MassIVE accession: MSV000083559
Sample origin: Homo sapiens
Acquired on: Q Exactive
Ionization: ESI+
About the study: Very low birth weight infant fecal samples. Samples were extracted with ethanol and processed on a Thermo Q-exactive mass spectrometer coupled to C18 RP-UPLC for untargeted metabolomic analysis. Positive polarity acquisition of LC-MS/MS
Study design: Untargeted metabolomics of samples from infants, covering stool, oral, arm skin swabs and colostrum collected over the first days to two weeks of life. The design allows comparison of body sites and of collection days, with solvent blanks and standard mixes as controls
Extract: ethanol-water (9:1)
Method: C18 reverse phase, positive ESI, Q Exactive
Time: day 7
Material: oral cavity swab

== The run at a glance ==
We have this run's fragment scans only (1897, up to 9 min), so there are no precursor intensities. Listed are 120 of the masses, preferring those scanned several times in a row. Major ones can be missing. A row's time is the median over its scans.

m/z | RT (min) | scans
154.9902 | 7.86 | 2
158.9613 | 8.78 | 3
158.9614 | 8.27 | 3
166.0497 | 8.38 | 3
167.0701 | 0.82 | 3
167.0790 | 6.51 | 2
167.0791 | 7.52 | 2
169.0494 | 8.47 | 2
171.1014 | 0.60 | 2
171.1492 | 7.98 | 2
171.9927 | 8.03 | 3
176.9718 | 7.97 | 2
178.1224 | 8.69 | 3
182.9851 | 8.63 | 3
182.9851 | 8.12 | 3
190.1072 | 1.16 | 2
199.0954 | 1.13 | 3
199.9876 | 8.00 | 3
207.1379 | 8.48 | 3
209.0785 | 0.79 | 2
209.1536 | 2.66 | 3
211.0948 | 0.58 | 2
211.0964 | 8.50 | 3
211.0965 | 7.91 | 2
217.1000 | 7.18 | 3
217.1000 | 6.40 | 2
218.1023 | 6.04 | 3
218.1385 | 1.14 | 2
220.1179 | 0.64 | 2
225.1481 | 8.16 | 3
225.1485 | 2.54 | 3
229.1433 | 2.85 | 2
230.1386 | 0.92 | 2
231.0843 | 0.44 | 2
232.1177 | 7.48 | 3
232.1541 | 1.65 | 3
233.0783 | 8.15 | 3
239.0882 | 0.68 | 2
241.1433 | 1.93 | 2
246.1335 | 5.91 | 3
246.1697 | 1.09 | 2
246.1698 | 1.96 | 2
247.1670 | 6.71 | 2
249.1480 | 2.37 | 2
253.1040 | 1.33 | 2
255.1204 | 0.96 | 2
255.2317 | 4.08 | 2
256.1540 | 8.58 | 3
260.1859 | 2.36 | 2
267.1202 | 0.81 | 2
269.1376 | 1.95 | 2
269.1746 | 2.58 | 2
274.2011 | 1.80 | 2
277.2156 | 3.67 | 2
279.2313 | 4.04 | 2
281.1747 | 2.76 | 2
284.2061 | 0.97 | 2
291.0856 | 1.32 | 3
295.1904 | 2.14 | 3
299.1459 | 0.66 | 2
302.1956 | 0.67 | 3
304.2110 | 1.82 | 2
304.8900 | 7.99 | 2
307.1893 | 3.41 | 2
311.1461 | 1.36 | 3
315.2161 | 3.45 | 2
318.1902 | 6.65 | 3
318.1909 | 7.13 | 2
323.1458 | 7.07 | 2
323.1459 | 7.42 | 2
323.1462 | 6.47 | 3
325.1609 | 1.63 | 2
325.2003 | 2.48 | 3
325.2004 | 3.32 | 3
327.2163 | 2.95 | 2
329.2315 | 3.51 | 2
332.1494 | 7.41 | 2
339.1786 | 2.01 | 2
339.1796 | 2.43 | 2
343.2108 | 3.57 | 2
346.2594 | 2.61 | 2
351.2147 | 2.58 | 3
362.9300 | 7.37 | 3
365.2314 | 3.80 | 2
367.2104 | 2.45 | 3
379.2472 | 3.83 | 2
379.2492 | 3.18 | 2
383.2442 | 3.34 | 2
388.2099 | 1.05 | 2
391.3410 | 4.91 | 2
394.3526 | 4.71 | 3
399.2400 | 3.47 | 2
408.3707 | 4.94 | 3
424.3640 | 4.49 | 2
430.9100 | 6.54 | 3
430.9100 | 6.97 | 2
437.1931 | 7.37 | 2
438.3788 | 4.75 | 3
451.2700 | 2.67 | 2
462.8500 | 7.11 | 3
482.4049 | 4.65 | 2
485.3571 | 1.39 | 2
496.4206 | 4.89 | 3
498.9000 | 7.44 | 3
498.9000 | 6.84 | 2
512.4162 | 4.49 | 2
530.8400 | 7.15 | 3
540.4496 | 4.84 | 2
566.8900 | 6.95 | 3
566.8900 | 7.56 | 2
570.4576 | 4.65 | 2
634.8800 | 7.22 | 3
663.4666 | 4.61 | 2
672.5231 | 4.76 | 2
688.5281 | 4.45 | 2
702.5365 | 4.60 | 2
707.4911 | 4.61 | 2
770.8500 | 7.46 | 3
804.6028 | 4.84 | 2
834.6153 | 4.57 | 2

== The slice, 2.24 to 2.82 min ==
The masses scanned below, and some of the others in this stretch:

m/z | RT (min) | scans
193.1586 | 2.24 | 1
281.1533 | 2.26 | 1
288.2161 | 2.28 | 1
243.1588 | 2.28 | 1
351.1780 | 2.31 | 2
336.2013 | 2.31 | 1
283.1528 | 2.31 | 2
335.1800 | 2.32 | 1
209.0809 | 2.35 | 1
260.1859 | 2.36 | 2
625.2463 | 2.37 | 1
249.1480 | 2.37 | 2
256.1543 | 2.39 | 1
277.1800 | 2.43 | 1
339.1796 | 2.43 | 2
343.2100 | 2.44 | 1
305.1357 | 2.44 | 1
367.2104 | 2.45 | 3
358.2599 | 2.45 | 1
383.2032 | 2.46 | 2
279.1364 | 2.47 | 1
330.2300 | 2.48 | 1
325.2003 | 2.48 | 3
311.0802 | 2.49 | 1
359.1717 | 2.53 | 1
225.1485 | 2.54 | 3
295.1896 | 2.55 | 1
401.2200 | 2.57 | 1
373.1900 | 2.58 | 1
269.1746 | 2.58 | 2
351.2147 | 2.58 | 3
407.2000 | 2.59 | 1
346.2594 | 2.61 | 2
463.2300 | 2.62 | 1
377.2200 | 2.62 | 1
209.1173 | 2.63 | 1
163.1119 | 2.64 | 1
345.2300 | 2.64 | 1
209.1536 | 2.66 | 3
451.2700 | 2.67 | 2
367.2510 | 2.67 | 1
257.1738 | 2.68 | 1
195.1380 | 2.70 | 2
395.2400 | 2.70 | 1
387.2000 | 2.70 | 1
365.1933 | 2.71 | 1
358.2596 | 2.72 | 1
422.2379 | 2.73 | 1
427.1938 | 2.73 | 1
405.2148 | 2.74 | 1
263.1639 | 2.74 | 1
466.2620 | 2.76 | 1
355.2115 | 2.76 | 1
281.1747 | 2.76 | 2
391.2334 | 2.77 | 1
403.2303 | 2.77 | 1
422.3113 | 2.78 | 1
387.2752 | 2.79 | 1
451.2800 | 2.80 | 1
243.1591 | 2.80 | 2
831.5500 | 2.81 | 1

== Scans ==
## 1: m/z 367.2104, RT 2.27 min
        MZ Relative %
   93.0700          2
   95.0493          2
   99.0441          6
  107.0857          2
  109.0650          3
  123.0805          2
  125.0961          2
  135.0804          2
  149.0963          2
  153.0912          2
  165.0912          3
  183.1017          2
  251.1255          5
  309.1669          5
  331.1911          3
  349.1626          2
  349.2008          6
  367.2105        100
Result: Likely magnesium adduct ion: MgC16H36O5Cl+. Estimated probability 0.67.

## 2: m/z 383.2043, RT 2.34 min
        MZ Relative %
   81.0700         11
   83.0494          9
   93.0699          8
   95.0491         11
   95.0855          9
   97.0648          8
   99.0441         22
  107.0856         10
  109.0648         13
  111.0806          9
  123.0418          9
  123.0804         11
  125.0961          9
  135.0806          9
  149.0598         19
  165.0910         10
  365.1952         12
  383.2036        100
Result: Neutral losses: H2O to 365.1952. Tentative formulas, best first: C20H31O7+, score 0.63; C18H32NaO7+, score 0.19. If C20H31O7+: assigned ions: 365.1952 C20H29O6+, 165.0910 C10H13O2+, 149.0598 C9H9O2+, 135.0806 C9H11O+, 111.0806 C7H11O+, 109.0648 C7H9O+, 107.0856 C8H11+, 99.0441 C5H7O2+, 97.0648 C6H9O+, 95.0855 C7H11+, 95.0491 C6H7O+, 93.0699 C7H9+, 83.0494 C5H7O+, 81.0700 C6H9+. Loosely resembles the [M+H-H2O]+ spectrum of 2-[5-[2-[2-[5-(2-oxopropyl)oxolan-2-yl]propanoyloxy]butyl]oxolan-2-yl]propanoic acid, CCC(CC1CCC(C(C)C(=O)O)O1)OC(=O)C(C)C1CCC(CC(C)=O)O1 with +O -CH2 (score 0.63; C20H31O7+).

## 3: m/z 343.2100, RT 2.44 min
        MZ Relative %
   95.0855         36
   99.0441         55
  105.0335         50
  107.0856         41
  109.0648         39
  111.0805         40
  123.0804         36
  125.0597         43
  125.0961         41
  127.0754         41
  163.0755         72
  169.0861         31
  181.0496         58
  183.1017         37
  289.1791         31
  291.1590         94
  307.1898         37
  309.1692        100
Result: Likely formula C18H30O6 ([M+H]+, ion C18H31O6+). Estimated probability 0.81.
Annotated peaks: 309.1692 C17H25O5+; 307.1898 C18H27O4+ loss of 2 H2O; 291.1590 C17H23O4+; 289.1791 C18H25O3+ loss of 3 H2O; 183.1017 C10H15O3+; 181.0496 C9H9O4+; 169.0861 C9H13O3+; 163.0755 C10H11O2+; 127.0754 C7H11O2+; 125.0597 C7H9O2+; 111.0805 C7H11O+; 109.0648 C7H9O+; 107.0856 C8H11+; 105.0335 C7H5O+; 99.0441 C5H7O2+; 95.0855 C7H11+

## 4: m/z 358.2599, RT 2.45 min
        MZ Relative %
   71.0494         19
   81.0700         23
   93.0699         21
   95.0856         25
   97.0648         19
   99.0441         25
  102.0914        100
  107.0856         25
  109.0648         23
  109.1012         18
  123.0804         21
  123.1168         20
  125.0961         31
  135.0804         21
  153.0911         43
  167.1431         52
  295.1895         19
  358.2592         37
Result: Ion formula probably C19H36NO5+. Estimated probability 0.56.
Annotated peaks: 358.2592 C19H36NO5+ (precursor); 295.1895 C17H27O4+; 167.1431 C11H19O+; 153.0911 C9H13O2+; 135.0804 C9H11O+; 123.1168 C9H15+; 109.1012 C8H13+; 109.0648 C7H9O+; 107.0856 C8H11+; 102.0914 C5H12NO+; 99.0441 C5H7O2+; 97.0648 C6H9O+; 95.0856 C7H11+; 93.0699 C7H9+; 81.0700 C6H9+; 71.0494 C4H7O+

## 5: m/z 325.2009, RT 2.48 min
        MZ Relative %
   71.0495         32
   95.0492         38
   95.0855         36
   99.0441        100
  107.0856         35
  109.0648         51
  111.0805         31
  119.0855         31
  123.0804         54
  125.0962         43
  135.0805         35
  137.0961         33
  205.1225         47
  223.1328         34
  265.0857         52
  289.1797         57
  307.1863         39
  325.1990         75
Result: Ion formula probably C18H29O5+. Estimated probability 0.88.
Annotated peaks: 325.1990 C18H29O5+ (precursor); 289.1797 C18H25O3+ loss of 2 H2O; 223.1328 C13H19O3+; 205.1225 C13H17O2+; 137.0961 C9H13O+; 135.0805 C9H11O+; 119.0855 C9H11+; 111.0805 C7H11O+; 109.0648 C7H9O+; 107.0856 C8H11+; 99.0441 C5H7O2+; 95.0855 C7H11+; 95.0492 C6H7O+; 71.0495 C4H7O+

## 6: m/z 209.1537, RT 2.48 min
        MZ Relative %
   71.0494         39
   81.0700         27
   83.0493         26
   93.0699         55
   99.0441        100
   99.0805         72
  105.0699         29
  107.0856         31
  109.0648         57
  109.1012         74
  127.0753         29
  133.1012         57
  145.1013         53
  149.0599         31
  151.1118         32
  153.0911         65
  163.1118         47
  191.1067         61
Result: Likely formula C13H20O2 ([M+H]+, ion C13H21O2+). Estimated probability 0.81.
Annotated peaks: 163.1118 C11H15O+ loss of C2H6O; 153.0911 C9H13O2+ loss of C4H8; 151.1118 C10H15O+ loss of C3H6O; 145.1013 C11H13+; 133.1012 C10H13+ loss of C3H8O2; 127.0753 C7H11O2+ loss of C6H10; 109.1012 C8H13+; 109.0648 C7H9O+; 107.0856 C8H11+; 105.0699 C8H9+; 99.0805 C6H11O+; 99.0441 C5H7O2+; 93.0699 C7H9+; 83.0493 C5H7O+; 81.0700 C6H9+; 71.0494 C4H7O+

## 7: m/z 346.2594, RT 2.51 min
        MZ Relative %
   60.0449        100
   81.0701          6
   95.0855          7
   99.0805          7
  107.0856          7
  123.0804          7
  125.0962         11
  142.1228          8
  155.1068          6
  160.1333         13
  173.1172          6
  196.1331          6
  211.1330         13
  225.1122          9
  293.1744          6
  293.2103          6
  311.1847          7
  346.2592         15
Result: Ion formula probably C18H36NO5+. This scan alone may not settle the call. Estimated probability 0.75.
Annotated peaks: 346.2592 C18H36NO5+ (precursor); 293.2103 C18H29O3+ loss of 2 H2O + NH3; 173.1172 C9H17O3+; 160.1333 C8H18NO2+; 155.1068 C9H15O2+; 107.0856 C8H11+; 99.0805 C6H11O+; 95.0855 C7H11+; 81.0701 C6H9+

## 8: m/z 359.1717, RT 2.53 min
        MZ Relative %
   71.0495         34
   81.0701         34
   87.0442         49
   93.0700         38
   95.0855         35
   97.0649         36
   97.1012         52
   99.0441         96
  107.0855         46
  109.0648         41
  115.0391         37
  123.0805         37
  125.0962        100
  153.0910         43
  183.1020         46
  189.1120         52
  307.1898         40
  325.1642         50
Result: Low-mass fragments fit 115.0391 C5H7O3+, 107.0855 C8H11+, 97.1012 C7H13+, 95.0855 C7H11+, 93.0700 C7H9+, 87.0442 C4H7O2+, 81.0701 C6H9+, 71.0495 C4H7O+. Tentative formulas, best first: C18H23N4O4+, score 0.42; C17H27O8+, score 0.16.

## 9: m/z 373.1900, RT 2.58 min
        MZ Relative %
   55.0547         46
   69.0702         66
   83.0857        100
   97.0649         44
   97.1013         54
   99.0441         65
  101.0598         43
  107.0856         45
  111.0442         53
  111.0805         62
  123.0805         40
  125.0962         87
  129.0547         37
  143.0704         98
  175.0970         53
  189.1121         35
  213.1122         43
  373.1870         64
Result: Low-mass fragments fit 143.0704 C7H11O3+, 111.0442 C6H7O2+, 107.0856 C8H11+, 97.1013 C7H13+, 83.0857 C6H11+, 69.0702 C5H9+, 55.0547 C4H7+. Tentative formulas, best first: C16H29N4O4S+, score 0.14.

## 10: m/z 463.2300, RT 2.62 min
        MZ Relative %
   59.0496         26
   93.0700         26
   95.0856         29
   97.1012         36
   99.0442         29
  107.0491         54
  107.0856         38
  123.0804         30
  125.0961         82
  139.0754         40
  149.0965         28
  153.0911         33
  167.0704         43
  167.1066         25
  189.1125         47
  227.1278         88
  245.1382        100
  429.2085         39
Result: Likely formula C25H34O8 ([M+H]+, ion C25H35O8+). Estimated probability 0.80.
Annotated peaks: 245.1382 C12H21O5+; 227.1278 C12H19O4+; 189.1125 C9H17O4+; 167.1066 C10H15O2+; 167.0704 C9H11O3+; 153.0911 C9H13O2+; 149.0965 C10H13O+; 139.0754 C8H11O2+; 107.0856 C8H11+; 107.0491 C7H7O+; 99.0442 C5H7O2+; 97.1012 C7H13+; 95.0856 C7H11+; 93.0700 C7H9+; 59.0496 C3H7O+

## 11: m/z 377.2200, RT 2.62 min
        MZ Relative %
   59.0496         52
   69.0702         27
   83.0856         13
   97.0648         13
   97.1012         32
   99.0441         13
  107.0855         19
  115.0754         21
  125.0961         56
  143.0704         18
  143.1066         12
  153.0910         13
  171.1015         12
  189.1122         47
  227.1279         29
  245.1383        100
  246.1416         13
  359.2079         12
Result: Tentative formulas, best first: C17H34N2O5P+, score 0.66. The first would be C17H33N2O5P as [M+H]+. If C17H34N2O5P+: assigned ions: 359.2079 C17H32N2O4P+, 153.0910 C9H13O2+, 143.1066 C8H15O2+, 115.0754 C6H11O2+, 107.0855 C8H11+, 99.0441 C5H7O2+, 97.1012 C7H13+, 97.0648 C6H9O+, 83.0856 C6H11+, 69.0702 C5H9+, 59.0496 C3H7O+.

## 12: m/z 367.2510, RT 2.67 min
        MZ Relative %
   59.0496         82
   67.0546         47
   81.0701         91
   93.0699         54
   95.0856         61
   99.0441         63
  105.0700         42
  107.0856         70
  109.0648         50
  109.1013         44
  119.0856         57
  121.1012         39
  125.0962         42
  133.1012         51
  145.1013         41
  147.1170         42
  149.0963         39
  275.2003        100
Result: Low-mass fragments fit 149.0963 C10H13O+, 147.1170 C11H15+, 145.1013 C11H13+, 133.1012 C10H13+, 119.0856 C9H11+, 109.1013 C8H13+, 107.0856 C8H11+, 105.0700 C8H9+, 95.0856 C7H11+, 93.0699 C7H9+, 81.0701 C6H9+, 67.0546 C5H7+, 59.0496 C3H7O+. Tentative formulas, best first: C20H36N2O2P+, score 0.28.

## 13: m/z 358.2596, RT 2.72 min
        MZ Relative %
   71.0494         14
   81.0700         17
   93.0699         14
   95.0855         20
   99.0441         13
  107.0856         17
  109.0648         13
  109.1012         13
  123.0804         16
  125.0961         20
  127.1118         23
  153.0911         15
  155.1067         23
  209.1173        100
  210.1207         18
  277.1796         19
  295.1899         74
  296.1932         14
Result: Ion formula probably C19H36NO5+. Estimated probability 0.64.
Annotated peaks: 295.1899 C17H27O4+; 277.1796 C17H25O3+; 155.1067 C9H15O2+; 153.0911 C9H13O2+; 127.1118 C8H15O+; 109.1012 C8H13+; 109.0648 C7H9O+; 107.0856 C8H11+; 99.0441 C5H7O2+; 95.0855 C7H11+; 93.0699 C7H9+; 81.0700 C6H9+; 71.0494 C4H7O+

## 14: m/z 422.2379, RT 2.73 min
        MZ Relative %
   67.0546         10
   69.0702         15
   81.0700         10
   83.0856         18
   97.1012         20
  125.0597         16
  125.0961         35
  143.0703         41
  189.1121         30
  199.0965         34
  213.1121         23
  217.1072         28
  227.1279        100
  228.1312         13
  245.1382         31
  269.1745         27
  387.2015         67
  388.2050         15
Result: Ion formula probably C19H36NO9+.
Annotated peaks: 387.2015 C19H31O8+ loss of H2O + NH3; 269.1745 C15H25O4+; 245.1382 C12H21O5+; 227.1279 C12H19O4+; 217.1072 C10H17O5+; 213.1121 C11H17O4+; 199.0965 C10H15O4+; 189.1121 C9H17O4+; 143.0703 C7H11O3+; 125.0597 C7H9O2+; 97.1012 C7H13+; 83.0856 C6H11+; 81.0700 C6H9+; 69.0702 C5H9+; 67.0546 C5H7+

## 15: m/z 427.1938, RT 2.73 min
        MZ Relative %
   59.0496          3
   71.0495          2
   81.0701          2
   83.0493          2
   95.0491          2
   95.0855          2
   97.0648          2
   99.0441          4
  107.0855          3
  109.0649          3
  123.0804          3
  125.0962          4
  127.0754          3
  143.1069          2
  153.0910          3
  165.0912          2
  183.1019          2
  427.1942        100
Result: Ion formula probably C19H32NaO9+. This ion alone may not settle the call. Estimated probability 0.62.
Annotated peaks: 427.1942 C19H32NaO9+ (precursor); 183.1019 C10H15O3+; 165.0912 C10H13O2+; 153.0910 C9H13O2+; 143.1069 C8H15O2+; 127.0754 C7H11O2+; 109.0649 C7H9O+; 107.0855 C8H11+; 99.0441 C5H7O2+; 97.0648 C6H9O+; 95.0855 C7H11+; 95.0491 C6H7O+; 83.0493 C5H7O+; 81.0701 C6H9+; 71.0495 C4H7O+; 59.0496 C3H7O+

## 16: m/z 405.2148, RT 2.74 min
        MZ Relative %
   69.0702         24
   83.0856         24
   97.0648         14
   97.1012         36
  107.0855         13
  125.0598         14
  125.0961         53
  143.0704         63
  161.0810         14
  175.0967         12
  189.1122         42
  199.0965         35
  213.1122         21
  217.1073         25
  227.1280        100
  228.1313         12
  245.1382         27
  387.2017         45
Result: Low-mass fragments fit 107.0855 C8H11+, 97.1012 C7H13+, 83.0856 C6H11+, 69.0702 C5H9+. Tentative formulas, best first: C20H29N4O5+, score 0.13.

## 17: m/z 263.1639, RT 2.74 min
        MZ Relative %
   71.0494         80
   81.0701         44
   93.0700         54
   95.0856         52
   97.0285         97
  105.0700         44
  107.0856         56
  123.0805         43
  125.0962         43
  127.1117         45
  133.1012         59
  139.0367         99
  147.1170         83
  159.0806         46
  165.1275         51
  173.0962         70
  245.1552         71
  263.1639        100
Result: Composition C16H23O3+; not identified further. Estimated probability 1.00.
Annotated peaks: 263.1639 C16H23O3+ (precursor); 173.0962 C12H13O+ loss of C4H10O2; 165.1275 C11H17O+ loss of C5H6O2; 159.0806 C11H11O+; 147.1170 C11H15+; 133.1012 C10H13+; 127.1117 C8H15O+; 107.0856 C8H11+; 105.0700 C8H9+; 97.0285 C5H5O2+; 95.0856 C7H11+; 93.0700 C7H9+; 81.0701 C6H9+; 71.0494 C4H7O+

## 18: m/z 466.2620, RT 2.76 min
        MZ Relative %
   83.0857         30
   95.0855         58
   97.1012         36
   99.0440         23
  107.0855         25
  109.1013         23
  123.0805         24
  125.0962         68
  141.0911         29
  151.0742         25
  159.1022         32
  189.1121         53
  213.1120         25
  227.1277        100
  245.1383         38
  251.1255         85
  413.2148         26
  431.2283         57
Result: Ion formula probably C21H40NO10+.
Annotated peaks: 431.2283 C21H35O9+ loss of H2O + NH3; 413.2148 C21H33O8+ loss of 2 H2O + NH3; 245.1383 C12H21O5+; 227.1277 C12H19O4+; 213.1120 C11H17O4+; 189.1121 C9H17O4+; 159.1022 C8H15O3+; 141.0911 C8H13O2+; 109.1013 C8H13+; 107.0855 C8H11+; 99.0440 C5H7O2+; 97.1012 C7H13+; 95.0855 C7H11+; 83.0857 C6H11+

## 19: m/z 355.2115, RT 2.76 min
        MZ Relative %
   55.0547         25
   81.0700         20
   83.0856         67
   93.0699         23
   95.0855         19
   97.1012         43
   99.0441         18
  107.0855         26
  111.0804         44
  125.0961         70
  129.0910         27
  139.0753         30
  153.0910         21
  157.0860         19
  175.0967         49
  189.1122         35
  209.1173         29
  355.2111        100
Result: Ion formula probably C19H31O6+. Estimated probability 0.88.
Annotated peaks: 355.2111 C19H31O6+ (precursor); 209.1173 C12H17O3+; 189.1122 C9H17O4+; 175.0967 C8H15O4+; 157.0860 C8H13O3+; 153.0910 C9H13O2+; 139.0753 C8H11O2+; 129.0910 C7H13O2+; 111.0804 C7H11O+; 107.0855 C8H11+; 99.0441 C5H7O2+; 97.1012 C7H13+; 95.0855 C7H11+; 93.0699 C7H9+; 83.0856 C6H11+; 81.0700 C6H9+; 55.0547 C4H7+

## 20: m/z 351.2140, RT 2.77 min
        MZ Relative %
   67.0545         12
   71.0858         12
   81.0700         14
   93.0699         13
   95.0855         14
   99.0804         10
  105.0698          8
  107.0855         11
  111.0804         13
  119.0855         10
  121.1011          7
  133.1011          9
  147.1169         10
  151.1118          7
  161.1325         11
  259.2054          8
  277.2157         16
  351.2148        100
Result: Ion formula probably C20H31O5+. This scan alone may not settle the call. Estimated probability 0.87.
Annotated peaks: 351.2148 C20H31O5+ (precursor); 277.2157 C18H29O2+ loss of C2H2O3; 259.2054 C18H27O+ loss of C2H4O4; 161.1325 C12H17+; 151.1118 C10H15O+; 147.1169 C11H15+; 133.1011 C10H13+; 119.0855 C9H11+; 111.0804 C7H11O+; 107.0855 C8H11+; 105.0698 C8H9+; 99.0804 C6H11O+; 95.0855 C7H11+; 93.0699 C7H9+; 81.0700 C6H9+; 71.0858 C5H11+; 67.0545 C5H7+

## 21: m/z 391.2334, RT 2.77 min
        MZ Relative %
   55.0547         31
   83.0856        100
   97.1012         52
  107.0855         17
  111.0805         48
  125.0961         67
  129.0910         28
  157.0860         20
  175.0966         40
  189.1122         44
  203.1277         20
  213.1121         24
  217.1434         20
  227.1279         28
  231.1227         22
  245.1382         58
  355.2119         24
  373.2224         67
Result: Ion formula probably C19H35O8+.
Annotated peaks: 373.2224 C19H33O7+ loss of H2O; 355.2119 C19H31O6+ loss of 2 H2O; 245.1382 C12H21O5+; 231.1227 C11H19O5+; 227.1279 C12H19O4+; 217.1434 C11H21O4+; 213.1121 C11H17O4+; 203.1277 C10H19O4+; 189.1122 C9H17O4+; 175.0966 C8H15O4+; 157.0860 C8H13O3+; 129.0910 C7H13O2+; 111.0805 C7H11O+; 107.0855 C8H11+; 97.1012 C7H13+; 83.0856 C6H11+; 55.0547 C4H7+

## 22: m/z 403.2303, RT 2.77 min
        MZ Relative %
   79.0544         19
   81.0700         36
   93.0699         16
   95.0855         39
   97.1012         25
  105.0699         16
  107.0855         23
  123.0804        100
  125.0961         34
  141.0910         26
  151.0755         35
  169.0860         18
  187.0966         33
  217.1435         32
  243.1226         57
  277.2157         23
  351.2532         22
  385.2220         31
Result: Tentative formulas, best first: C20H35O8+, score 0.69. The first would be C20H34O8 as [M+H]+. If C20H35O8+: fragments: 385.2220 C20H33O7+, 277.2157 C18H29O2+, 243.1226 C12H19O5+, 217.1435 C11H21O4+, 187.0966 C9H15O4+, 169.0860 C9H13O3+, 151.0755 C9H11O2+, 141.0910 C8H13O2+, 107.0855 C8H11+, 105.0699 C8H9+, 97.1012 C7H13+, 95.0855 C7H11+, 93.0699 C7H9+, 81.0700 C6H9+, 79.0544 C6H7+.

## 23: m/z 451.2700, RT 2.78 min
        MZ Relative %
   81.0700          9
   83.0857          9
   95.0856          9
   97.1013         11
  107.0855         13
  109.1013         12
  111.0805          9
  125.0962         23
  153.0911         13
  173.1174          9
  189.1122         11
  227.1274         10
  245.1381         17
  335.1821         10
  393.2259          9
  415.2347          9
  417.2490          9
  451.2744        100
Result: Low-mass fragments fit 109.1013 C8H13+, 107.0855 C8H11+, 97.1013 C7H13+, 95.0856 C7H11+, 83.0857 C6H11+, 81.0700 C6H9+. Tentative formulas, best first: C25H39O7+, score 0.39.

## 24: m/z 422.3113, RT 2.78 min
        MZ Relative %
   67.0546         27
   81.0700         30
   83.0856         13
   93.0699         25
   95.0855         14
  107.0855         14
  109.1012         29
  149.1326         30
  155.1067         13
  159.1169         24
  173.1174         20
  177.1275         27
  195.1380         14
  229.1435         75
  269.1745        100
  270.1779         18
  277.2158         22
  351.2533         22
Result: Ion formula probably C21H44NO7+. Estimated probability 0.90.
Annotated peaks: 351.2533 C21H35O4+; 277.2158 C18H29O2+; 229.1435 C12H21O4+; 195.1380 C12H19O2+; 177.1275 C12H17O+; 173.1174 C9H17O3+; 159.1169 C12H15+; 155.1067 C9H15O2+; 149.1326 C11H17+; 109.1012 C8H13+; 107.0855 C8H11+; 95.0855 C7H11+; 93.0699 C7H9+; 83.0856 C6H11+; 81.0700 C6H9+; 67.0546 C5H7+

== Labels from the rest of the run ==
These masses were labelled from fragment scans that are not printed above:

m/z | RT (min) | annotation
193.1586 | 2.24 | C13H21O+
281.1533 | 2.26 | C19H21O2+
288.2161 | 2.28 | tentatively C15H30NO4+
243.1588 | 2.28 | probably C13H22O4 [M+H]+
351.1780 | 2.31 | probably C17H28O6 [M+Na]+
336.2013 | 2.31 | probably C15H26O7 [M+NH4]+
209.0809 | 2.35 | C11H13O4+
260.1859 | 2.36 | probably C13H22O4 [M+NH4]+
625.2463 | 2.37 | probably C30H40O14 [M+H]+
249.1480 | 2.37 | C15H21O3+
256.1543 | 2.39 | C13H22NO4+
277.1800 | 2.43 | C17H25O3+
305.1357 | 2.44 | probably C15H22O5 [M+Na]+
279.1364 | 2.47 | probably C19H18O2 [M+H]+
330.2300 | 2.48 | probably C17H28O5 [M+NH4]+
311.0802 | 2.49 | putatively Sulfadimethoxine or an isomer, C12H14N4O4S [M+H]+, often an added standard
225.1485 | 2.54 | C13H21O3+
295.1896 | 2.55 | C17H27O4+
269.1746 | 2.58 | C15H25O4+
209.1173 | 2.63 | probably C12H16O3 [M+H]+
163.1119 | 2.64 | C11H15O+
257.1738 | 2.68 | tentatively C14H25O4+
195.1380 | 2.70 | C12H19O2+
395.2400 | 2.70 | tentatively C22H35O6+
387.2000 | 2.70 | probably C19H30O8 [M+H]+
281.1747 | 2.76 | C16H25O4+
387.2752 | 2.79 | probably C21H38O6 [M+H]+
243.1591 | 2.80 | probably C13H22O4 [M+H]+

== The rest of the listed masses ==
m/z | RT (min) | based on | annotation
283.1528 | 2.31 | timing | probably [M+H-2H2O]+ of the molecule that gives 336.2013 (C15H26O7)
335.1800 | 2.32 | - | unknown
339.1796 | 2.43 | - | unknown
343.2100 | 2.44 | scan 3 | probably C18H30O6 [M+H]+
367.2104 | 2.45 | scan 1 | probably a magnesium adduct ion
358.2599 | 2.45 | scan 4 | tentatively C19H36NO5+
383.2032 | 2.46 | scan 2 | unknown
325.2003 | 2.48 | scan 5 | tentatively C18H29O5+
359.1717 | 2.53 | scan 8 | unknown
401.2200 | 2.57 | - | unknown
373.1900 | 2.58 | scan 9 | unknown
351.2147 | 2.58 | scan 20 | tentatively C20H31O5+
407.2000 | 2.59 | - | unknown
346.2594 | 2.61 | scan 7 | tentatively C18H36NO5+
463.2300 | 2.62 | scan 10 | probably C25H34O8 [M+H]+
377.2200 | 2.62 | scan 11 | unknown
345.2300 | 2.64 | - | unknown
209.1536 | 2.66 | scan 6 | probably C13H20O2 [M+H]+
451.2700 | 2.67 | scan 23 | unknown
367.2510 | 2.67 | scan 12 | unknown
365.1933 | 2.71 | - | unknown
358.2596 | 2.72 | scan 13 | tentatively C19H36NO5+
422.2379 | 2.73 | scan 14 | tentatively C19H36NO9+
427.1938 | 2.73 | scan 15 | tentatively C19H32NaO9+
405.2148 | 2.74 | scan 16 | unknown
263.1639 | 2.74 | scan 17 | C16H23O3+
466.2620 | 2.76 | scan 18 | tentatively C21H40NO10+
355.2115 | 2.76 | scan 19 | tentatively C19H31O6+
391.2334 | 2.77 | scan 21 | tentatively C19H35O8+
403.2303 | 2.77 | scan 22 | unknown
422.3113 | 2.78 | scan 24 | tentatively C21H44NO7+
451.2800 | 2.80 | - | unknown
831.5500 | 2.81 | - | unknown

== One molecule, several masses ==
- At 2.31 min, 2 masses probably come from one molecule, C15H26O7: 336.2013 [M+NH4]+ and 283.1528 [M+H-2H2O]+.